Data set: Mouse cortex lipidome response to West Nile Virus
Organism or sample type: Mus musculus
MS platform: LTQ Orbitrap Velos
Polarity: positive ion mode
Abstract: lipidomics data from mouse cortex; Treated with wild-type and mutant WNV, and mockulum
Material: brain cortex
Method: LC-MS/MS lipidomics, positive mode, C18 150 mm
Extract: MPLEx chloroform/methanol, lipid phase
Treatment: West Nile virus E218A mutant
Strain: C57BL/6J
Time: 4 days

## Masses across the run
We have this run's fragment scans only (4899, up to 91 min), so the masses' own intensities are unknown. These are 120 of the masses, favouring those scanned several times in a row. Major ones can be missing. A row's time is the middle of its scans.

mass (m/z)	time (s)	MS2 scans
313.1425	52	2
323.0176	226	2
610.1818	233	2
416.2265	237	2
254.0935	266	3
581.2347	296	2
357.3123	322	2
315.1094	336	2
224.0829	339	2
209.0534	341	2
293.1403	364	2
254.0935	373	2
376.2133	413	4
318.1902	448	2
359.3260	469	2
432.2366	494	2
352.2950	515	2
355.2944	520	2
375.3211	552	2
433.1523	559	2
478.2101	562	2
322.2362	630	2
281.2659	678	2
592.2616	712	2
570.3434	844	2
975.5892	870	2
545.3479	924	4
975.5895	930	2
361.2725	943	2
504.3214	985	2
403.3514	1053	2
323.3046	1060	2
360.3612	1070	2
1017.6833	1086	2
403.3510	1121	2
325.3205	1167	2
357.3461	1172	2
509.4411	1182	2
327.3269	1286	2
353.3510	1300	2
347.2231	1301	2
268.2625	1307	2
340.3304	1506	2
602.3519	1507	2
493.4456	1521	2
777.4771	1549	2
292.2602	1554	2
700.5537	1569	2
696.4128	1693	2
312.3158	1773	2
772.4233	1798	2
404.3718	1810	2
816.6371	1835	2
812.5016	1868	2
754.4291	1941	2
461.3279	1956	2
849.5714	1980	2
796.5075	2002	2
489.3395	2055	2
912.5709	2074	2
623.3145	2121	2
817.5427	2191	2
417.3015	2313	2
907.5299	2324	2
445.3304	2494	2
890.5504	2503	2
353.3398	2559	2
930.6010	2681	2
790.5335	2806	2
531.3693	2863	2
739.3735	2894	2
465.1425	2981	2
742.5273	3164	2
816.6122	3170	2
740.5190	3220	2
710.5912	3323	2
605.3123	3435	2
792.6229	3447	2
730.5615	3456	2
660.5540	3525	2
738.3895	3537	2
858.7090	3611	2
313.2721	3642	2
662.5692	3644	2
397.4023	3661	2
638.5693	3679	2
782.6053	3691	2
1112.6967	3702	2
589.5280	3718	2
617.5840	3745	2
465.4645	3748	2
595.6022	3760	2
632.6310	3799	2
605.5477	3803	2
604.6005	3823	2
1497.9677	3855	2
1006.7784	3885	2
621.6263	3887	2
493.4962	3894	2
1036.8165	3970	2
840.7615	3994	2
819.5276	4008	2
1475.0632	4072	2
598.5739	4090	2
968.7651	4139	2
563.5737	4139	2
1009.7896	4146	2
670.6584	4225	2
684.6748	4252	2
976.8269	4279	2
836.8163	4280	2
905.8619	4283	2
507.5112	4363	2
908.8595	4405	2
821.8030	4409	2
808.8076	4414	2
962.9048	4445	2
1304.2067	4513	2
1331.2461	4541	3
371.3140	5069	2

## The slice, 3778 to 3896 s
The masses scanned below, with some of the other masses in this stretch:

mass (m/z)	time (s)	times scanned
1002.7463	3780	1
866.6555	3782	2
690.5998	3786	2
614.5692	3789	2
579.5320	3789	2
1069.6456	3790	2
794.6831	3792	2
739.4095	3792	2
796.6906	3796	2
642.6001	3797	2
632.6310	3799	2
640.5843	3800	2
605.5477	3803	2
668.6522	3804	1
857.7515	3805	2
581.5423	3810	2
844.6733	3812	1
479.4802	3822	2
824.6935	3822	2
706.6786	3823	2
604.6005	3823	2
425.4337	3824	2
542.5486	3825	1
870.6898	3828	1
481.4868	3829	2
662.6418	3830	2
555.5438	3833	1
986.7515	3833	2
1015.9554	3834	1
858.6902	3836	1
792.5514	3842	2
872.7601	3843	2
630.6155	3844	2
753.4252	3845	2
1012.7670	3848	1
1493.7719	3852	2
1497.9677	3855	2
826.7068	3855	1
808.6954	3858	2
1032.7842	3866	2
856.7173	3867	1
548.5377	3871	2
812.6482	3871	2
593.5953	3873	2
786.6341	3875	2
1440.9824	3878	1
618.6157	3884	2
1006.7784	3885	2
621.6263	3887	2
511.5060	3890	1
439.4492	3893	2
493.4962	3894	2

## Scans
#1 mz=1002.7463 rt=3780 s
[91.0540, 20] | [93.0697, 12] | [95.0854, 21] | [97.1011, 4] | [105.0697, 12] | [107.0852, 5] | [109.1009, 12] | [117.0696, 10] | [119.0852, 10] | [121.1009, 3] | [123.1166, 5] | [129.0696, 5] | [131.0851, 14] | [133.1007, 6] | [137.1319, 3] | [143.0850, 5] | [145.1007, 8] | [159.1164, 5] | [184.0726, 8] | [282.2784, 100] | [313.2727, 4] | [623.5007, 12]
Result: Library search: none. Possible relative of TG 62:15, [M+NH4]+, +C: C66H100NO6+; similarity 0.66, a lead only. No confident formula. Low-mass fragments fit 145.1007 C11H13+, 143.0850 C11H11+, 133.1007 C10H13+, 131.0851 C10H11+, 123.1166 C9H15+, 119.0852 C9H11+, 117.0696 C9H9+, 109.1009 C8H13+, 107.0852 C8H11+, 105.0697 C8H9+, 95.0854 C7H11+, 93.0697 C7H9+, 91.0540 C7H7+. Commonly read as 91.0540 (benzyl or tropylium), though other structures fit.

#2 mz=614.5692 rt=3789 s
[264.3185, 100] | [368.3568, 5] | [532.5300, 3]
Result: Ion formula probably C37H76NO5+. A better scan would help confirm this. Some main peaks are unassigned, so the spectrum may be mixed.

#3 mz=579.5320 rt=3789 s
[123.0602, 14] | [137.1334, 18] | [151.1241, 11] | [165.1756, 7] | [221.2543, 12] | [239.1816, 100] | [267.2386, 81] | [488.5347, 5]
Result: Ion formula C37H71O4+; adduct and structure open. A better scan would help confirm this.

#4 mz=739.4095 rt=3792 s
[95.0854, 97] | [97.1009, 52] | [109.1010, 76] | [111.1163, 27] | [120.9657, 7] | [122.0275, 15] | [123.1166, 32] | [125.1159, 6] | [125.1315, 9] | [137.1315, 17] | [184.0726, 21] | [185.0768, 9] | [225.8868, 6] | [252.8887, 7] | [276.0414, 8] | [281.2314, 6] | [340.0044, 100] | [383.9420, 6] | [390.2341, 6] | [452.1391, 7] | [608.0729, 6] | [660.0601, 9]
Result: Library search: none. No confident formula. Low-mass fragments fit 123.1166 C9H15+, 111.1163 C8H15+, 109.1010 C8H13+, 97.1009 C7H13+, 95.0854 C7H11+.

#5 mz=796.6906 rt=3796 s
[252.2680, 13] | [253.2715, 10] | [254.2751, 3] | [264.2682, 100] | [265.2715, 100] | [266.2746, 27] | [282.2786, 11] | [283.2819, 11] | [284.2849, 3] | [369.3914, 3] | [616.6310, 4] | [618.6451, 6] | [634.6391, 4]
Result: Ion formula probably C48H92NO7+. What was isolated is the M+2 isotope of that ion.

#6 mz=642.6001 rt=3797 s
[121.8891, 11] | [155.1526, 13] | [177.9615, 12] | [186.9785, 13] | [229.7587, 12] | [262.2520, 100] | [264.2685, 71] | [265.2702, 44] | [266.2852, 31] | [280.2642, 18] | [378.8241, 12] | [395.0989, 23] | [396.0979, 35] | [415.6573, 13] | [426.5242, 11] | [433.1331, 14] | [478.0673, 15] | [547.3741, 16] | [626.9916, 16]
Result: Ion formula probably C39H80NO5+. A better scan would help confirm this.

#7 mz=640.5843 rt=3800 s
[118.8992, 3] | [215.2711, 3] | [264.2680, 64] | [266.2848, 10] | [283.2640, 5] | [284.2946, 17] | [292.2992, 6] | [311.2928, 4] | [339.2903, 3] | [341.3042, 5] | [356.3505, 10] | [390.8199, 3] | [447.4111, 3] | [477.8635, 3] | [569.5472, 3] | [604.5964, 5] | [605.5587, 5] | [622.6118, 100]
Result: Ion formula probably C39H78NO5+.

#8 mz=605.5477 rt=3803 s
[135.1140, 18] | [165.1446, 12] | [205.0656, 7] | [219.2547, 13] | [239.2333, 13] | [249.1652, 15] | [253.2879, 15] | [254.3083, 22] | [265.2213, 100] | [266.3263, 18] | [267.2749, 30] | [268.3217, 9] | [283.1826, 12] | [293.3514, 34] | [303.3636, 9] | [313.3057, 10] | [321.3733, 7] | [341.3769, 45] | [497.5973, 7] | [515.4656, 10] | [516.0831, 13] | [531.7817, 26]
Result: Ion formula probably C39H73O4+.

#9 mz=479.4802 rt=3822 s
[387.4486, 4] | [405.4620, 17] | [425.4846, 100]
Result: Ion formula probably C32H63O2+. A better scan would help confirm this. Some main peaks are unassigned, so the spectrum may be mixed.

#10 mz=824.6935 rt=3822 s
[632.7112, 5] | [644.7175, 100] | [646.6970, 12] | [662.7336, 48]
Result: A weak lead: HexCer 43:1;O3, C49H95NO9, [M+H-H2O]+. Confidence 0.55.

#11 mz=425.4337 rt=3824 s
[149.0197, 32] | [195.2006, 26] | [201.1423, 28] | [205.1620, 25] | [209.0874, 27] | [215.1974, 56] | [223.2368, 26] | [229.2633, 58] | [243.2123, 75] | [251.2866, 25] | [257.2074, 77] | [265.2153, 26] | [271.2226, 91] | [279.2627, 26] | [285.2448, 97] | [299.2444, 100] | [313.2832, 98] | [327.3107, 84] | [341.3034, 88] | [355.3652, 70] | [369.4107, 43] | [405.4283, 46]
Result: Ion formula probably C28H57O2+. Some main peaks are unassigned, so the spectrum may be mixed.

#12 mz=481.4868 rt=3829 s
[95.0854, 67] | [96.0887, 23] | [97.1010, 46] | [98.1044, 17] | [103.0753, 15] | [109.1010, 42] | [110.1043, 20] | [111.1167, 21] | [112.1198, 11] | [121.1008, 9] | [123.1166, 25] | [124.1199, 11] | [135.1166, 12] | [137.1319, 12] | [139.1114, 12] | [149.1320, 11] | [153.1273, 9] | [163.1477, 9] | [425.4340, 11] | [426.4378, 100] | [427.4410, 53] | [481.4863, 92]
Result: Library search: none. No confident formula. Low-mass fragments fit 163.1477 C12H19+, 153.1273 C10H17O+, 149.1320 C11H17+, 139.1114 C9H15O+, 137.1319 C10H17+, 135.1166 C10H15+, 123.1166 C9H15+, 121.1008 C9H13+, 111.1167 C8H15+, 109.1010 C8H13+, 103.0753 C5H11O2+, 97.1010 C7H13+, 95.0854 C7H11+.

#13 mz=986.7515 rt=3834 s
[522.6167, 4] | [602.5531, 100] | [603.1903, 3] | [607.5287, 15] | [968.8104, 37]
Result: Ion formula probably C59H105NO8P+. A better scan would help confirm this. Confidence 0.70.
Peak formulas, by exact mass:
- 607.5287: C38H71O5+

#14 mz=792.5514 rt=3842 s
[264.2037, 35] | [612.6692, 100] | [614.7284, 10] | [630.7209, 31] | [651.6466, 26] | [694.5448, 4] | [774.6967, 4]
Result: Ion formula probably C45H79NO8P+. Some main peaks are unassigned, so the spectrum may be mixed.

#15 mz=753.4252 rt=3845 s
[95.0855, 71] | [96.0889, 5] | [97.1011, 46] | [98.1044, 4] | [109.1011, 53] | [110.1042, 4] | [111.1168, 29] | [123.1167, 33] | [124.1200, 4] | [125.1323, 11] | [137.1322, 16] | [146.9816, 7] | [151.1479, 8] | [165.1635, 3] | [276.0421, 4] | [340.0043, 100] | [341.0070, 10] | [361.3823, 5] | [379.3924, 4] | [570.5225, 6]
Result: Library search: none. No confident formula. Low-mass fragments fit 151.1479 C11H19+, 137.1322 C10H17+, 125.1323 C9H17+, 123.1167 C9H15+, 111.1168 C8H15+, 109.1011 C8H13+, 97.1011 C7H13+, 95.0855 C7H11+.

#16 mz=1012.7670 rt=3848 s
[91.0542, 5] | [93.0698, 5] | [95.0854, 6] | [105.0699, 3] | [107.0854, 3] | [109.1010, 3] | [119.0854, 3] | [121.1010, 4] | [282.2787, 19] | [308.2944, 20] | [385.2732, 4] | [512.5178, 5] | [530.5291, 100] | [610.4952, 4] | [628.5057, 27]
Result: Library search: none. No confident formula. Low-mass fragments fit 95.0854 C7H11+, 93.0698 C7H9+.

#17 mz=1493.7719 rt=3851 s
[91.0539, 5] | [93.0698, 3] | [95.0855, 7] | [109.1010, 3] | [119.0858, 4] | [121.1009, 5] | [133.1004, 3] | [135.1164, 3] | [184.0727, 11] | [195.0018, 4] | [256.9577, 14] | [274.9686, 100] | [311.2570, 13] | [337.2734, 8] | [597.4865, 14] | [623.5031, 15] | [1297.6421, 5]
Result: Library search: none. No confident formula. Low-mass fragments fit 95.0855 C7H11+, 91.0539 C7H7+.

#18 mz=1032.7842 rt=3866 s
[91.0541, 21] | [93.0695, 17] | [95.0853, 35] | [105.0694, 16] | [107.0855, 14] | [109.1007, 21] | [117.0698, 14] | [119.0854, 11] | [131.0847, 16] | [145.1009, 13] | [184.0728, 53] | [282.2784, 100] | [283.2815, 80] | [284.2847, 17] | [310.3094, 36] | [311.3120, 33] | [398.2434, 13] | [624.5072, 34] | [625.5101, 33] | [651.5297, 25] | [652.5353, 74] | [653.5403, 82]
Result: Ion formula probably C61H109NO9P+. What was isolated is the M+2 isotope of that ion. Confidence 0.64.

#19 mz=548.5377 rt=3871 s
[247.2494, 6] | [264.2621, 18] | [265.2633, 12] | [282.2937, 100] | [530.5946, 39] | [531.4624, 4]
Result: Ion formula C36H70NO2+; adduct and structure open. A better scan would help confirm this.

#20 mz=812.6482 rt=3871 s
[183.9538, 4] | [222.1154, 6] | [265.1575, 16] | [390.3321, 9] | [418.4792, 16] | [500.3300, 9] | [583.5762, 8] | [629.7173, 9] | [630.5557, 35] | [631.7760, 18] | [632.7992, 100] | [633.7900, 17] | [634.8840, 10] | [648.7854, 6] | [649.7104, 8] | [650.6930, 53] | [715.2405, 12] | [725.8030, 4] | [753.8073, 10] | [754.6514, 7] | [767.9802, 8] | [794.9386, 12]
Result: Ion formula C47H91NO7P+; adduct and structure open. A better scan would help confirm this.

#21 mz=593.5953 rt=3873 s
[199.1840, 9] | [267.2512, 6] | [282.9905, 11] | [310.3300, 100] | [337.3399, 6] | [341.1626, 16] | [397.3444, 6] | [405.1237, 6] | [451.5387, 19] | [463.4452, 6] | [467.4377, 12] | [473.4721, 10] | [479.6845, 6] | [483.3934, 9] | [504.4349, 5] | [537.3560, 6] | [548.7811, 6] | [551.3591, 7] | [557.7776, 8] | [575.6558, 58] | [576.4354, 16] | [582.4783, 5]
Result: Ion formula C38H77N2O2+; adduct and structure open. A better scan would help confirm this.

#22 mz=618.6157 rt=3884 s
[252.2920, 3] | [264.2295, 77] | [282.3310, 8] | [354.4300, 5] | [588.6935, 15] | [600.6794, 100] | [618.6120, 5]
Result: Ion formula C41H80NO2+; adduct and structure open. A better scan would help confirm this. Some main peaks are unassigned, so the spectrum may be mixed.

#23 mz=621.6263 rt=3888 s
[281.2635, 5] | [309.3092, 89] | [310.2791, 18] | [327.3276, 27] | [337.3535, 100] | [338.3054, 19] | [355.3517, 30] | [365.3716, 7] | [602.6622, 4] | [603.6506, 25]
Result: Ion formula C40H81N2O2+; adduct and structure open. A better scan would help confirm this. Some main peaks are unassigned, so the spectrum may be mixed.

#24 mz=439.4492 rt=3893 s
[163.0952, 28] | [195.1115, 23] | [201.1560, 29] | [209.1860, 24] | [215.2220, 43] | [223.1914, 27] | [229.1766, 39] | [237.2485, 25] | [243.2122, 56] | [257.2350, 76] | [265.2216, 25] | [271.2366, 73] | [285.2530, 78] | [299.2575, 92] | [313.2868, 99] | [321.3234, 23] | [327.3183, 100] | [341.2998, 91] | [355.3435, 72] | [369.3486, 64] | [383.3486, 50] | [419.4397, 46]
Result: Ion formula C29H59O2+; adduct and structure open. A better scan would help confirm this. Some main peaks are unassigned, so the spectrum may be mixed.

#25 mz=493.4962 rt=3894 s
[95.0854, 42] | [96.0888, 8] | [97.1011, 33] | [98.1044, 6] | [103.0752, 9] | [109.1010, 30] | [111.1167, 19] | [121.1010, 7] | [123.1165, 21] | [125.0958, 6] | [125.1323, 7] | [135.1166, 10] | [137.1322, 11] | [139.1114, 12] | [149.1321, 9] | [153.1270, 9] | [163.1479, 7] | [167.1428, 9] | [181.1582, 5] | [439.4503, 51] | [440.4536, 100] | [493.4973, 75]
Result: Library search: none. No confident formula. Low-mass fragments fit 167.1428 C11H19O+, 163.1479 C12H19+, 153.1270 C10H17O+, 149.1321 C11H17+, 139.1114 C9H15O+, 137.1322 C10H17+, 135.1166 C10H15+, 125.1323 C9H17+, 125.0958 C8H13O+, 123.1165 C9H15+, 121.1010 C9H13+, 111.1167 C8H15+, 109.1010 C8H13+, 103.0752 C5H11O2+, 97.1011 C7H13+, 95.0854 C7H11+.

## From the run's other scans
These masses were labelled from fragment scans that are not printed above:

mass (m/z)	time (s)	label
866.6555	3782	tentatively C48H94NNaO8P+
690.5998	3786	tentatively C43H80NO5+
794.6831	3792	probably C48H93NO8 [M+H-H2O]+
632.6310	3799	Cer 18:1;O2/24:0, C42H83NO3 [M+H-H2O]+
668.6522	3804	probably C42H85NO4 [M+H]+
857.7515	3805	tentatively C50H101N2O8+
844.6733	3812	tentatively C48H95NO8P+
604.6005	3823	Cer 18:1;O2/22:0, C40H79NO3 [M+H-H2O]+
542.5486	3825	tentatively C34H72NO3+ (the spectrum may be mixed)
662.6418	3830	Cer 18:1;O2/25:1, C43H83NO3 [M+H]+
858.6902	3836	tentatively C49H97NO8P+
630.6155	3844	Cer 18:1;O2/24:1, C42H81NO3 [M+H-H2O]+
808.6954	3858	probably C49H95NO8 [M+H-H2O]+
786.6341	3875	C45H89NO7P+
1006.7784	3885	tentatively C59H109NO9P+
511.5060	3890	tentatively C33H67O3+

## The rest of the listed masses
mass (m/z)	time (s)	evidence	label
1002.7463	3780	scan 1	unassigned
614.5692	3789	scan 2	tentatively C37H76NO5+ (the spectrum may be mixed)
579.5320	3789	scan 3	probably C37H71O4+
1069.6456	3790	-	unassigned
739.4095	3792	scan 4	unassigned
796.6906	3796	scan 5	perhaps an isotope peak of C48H92NO7+
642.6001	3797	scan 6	tentatively C39H80NO5+
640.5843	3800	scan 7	tentatively C39H78NO5+
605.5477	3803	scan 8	tentatively C39H73O4+
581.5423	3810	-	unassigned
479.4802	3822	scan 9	tentatively C32H63O2+ (the spectrum may be mixed)
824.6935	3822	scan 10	tentatively HexCer 43:1;O3, C49H95NO9 [M+H-H2O]+
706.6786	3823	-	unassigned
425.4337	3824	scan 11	tentatively C28H57O2+ (the spectrum may be mixed)
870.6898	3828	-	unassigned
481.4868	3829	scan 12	unassigned
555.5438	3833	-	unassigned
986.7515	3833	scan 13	tentatively C59H105NO8P+
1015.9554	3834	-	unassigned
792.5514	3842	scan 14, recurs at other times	tentatively C45H79NO8P+ (the spectrum may be mixed) (perhaps background, or a peak's tail)
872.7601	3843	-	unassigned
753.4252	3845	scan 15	unassigned
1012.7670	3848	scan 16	unassigned
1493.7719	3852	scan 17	unassigned
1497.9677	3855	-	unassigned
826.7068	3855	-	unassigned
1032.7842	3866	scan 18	perhaps an isotope peak of C61H109NO9P+
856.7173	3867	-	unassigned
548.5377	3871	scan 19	probably C36H70NO2+
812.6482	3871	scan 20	probably C47H91NO7P+
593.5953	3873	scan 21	probably C38H77N2O2+
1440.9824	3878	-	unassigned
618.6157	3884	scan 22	probably C41H80NO2+ (the spectrum may be mixed)
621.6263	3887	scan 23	probably C40H81N2O2+ (the spectrum may be mixed)
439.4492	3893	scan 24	probably C29H59O2+ (the spectrum may be mixed)
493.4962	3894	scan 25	unassigned